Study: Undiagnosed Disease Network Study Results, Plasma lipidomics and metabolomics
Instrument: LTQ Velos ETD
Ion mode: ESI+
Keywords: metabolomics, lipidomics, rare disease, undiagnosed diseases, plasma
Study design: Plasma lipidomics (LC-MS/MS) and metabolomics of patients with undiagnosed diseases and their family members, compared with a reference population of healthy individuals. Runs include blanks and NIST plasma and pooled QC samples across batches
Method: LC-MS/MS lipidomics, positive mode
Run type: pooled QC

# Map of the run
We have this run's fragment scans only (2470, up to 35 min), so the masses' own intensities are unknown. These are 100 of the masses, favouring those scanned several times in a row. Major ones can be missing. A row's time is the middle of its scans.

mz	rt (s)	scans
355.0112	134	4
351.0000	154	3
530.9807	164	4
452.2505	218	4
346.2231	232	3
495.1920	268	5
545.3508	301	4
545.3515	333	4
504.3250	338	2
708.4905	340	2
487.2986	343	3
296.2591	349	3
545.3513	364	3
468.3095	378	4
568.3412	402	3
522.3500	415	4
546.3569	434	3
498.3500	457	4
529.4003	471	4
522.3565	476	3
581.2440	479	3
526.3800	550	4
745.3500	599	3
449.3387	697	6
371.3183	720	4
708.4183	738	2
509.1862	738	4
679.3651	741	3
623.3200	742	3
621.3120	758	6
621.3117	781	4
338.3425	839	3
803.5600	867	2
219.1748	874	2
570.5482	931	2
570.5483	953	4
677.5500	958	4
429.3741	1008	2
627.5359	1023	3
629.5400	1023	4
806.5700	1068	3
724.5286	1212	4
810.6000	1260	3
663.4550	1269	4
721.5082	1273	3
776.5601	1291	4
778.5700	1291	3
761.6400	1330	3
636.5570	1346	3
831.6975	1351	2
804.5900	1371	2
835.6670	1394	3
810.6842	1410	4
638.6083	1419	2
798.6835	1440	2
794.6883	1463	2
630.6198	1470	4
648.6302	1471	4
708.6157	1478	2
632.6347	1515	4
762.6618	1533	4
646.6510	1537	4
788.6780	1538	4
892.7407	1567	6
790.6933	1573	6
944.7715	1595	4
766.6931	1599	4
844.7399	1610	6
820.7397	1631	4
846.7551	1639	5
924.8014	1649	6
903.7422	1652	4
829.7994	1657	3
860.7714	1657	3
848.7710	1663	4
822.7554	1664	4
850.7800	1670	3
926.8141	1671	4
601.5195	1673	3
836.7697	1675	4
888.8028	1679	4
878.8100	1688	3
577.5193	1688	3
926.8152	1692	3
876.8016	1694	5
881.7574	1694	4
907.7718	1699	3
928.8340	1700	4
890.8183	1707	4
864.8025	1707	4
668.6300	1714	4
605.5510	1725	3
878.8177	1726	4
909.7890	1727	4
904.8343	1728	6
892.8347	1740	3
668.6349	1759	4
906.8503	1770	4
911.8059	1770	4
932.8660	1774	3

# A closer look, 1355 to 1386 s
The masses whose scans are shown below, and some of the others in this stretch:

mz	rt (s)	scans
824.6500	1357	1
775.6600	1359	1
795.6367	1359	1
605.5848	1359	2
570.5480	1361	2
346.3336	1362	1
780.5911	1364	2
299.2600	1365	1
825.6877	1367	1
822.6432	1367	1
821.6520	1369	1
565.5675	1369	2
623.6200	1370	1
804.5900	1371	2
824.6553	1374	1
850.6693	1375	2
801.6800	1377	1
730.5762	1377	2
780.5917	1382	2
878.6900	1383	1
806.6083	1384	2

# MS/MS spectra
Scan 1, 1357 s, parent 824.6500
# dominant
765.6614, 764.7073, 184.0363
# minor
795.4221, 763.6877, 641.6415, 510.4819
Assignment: Tentative composition C48H91NO7P+. A better scan would help confirm this.

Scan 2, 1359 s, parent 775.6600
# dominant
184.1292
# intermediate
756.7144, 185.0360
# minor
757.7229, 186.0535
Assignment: Tentative composition C44H90N2O6P+. What was isolated is the M+2 isotope of that ion.

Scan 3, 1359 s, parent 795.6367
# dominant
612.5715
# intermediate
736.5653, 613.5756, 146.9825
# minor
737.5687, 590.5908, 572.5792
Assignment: Ion C44H89N2NaO6P+, likely [M+Na]+ of C44H89N2O6P; structure open. Likely class: Sphingolipids.
Assigned peaks: 736.5653 C41H80NNaO6P+; 146.9825 C2H5NaO4P+

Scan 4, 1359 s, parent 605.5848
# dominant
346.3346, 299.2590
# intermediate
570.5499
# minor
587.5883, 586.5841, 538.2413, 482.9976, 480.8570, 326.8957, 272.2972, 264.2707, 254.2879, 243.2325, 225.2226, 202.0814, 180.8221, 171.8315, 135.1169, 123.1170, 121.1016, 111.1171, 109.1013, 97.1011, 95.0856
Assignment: Reads as inorganic or metal-containing ion. A better scan would help confirm this.

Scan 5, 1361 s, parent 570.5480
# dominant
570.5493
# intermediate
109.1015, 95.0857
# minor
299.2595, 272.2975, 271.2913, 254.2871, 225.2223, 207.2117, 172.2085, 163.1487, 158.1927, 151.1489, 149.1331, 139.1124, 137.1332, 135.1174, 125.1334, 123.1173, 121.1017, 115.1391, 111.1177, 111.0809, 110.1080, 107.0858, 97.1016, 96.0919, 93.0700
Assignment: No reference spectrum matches. No formula scored well. By mass alone: 163.1487 C12H19+, 151.1489 C11H19+, 149.1331 C11H17+, 139.1124 C9H15O+, 137.1332 C10H17+, 135.1174 C10H15+, 125.1334 C9H17+, 123.1173 C9H15+, 121.1017 C9H13+, 111.1177 C8H15+, 111.0809 C7H11O+, 109.1015 C8H13+, 107.0858 C8H11+, 97.1016 C7H13+, 95.0857 C7H11+, 93.0700 C7H9+.

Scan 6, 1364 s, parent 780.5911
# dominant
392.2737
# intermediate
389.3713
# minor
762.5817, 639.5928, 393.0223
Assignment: Tentative composition C45H83NO7P+.
Assigned peaks: 762.5817 C45H81NO6P+

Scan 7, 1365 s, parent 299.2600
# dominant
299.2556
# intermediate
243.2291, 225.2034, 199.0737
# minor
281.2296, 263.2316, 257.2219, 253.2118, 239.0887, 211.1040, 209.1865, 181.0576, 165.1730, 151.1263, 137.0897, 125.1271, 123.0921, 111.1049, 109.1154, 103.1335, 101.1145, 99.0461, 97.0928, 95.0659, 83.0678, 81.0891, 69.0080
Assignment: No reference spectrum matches. No formula scored well. By mass alone: 69.0080 C2HN2O+.

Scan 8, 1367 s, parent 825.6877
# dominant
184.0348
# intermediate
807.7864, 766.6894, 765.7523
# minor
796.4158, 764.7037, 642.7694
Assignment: Tentative composition C48H94N2O6P+. A better scan would help confirm this.

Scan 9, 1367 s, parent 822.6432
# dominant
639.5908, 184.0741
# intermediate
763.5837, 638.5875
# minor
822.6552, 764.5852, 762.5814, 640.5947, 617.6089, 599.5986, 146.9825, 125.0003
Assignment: A weak lead: PC O-40:5, C48H88NO7P, [M+H]+.
Assigned peaks: 762.5814 C45H81NO6P+; 638.5875 C43H76NO2+; 184.0741 C5H15NO4P+

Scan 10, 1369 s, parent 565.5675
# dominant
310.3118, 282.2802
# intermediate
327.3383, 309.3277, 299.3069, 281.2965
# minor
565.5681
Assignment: Likely N-[2-(hexadecanoylamino)ethyl]octadecanamide, CCCCCCCCCCCCCCCCCC(=O)NCCNC(=O)CCCCCCCCCCCCCCC or a close isomer (C36H72N2O2, [M+H]+). Likely class: Fatty Acyls.
Assigned peaks: 565.5681 C36H73N2O2+ precursor; 327.3383 C20H43N2O+; 310.3118 C20H40NO+; 309.3277 C20H41N2+; 299.3069 C18H39N2O+; 282.2802 C18H36NO+; 281.2965 C18H37N2+

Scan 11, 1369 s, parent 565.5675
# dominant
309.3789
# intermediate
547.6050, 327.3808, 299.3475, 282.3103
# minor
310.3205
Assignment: Ion formula C36H73N2O2+; adduct and structure open. A better scan would help confirm this. Much of the strong signal is not assigned to this ion.

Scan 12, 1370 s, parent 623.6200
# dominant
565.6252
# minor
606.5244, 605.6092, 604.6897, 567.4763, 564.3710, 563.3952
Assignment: Reads as inorganic or metal-containing ion. A better scan would help confirm this.

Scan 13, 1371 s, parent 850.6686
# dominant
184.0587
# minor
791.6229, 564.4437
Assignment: Tentative composition C50H93NO7P+. A better scan would help confirm this.

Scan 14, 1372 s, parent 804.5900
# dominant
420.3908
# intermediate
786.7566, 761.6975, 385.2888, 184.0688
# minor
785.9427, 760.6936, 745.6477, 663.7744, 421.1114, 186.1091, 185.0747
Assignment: Ion formula C47H83NO7P+; adduct and structure open. Likely class: Glycerophospholipids. A better scan would help confirm this.

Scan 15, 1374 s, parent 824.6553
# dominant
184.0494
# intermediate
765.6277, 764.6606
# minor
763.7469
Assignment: Ion C48H91NO7P+, likely [M+H-H2O]+ of C48H92NO8P; structure open. A better scan would help confirm this.

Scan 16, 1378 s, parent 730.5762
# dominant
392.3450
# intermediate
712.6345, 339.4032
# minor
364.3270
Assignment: Tentative composition C41H81NO7P+.

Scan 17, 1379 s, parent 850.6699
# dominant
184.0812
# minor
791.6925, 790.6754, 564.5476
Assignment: Tentative composition C50H93NO7P+. A better scan would help confirm this.

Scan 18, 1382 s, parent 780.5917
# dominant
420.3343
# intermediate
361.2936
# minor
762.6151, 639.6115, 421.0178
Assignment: Tentative composition C45H83NO7P+.

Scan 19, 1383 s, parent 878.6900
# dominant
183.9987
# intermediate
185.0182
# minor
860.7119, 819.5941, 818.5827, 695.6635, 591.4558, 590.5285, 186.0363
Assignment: Tentative composition C52H95NO7P+. What was isolated is the M+2 isotope of that ion.

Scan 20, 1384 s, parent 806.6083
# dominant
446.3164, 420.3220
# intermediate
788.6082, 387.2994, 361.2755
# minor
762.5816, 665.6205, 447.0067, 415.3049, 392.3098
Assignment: Ion formula C47H85NO7P+; adduct and structure open. Likely class: Glycerophospholipids. A better scan would help confirm this.
Assigned peaks: 361.2755 C23H37O3+

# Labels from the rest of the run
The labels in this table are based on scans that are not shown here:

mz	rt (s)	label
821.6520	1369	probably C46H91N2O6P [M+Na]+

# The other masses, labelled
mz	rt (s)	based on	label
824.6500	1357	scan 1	tentatively C48H91NO7P+
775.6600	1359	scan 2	perhaps an isotope peak of C44H90N2O6P+
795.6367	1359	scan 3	probably C44H89N2O6P [M+Na]+
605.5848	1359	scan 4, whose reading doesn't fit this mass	not assigned
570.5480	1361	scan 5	not assigned
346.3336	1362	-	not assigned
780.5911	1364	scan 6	tentatively C45H83NO7P+
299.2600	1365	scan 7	not assigned
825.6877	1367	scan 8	tentatively C48H94N2O6P+
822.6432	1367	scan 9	tentatively PC O-40:5, C48H88NO7P [M+H]+
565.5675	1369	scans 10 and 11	likely N-[2-(hexadecanoylamino)ethyl]octadecanamide or an isomer, C36H72N2O2 [M+H]+, usually a lab contaminant
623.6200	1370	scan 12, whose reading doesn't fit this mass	not assigned
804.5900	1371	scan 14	probably C47H83NO7P+
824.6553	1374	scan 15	probably C48H92NO8P [M+H-H2O]+
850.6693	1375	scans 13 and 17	tentatively C50H93NO7P+
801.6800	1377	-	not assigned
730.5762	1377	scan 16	tentatively C41H81NO7P+
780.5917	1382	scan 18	tentatively C45H83NO7P+
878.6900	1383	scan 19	perhaps an isotope peak of C52H95NO7P+
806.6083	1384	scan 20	probably C47H85NO7P+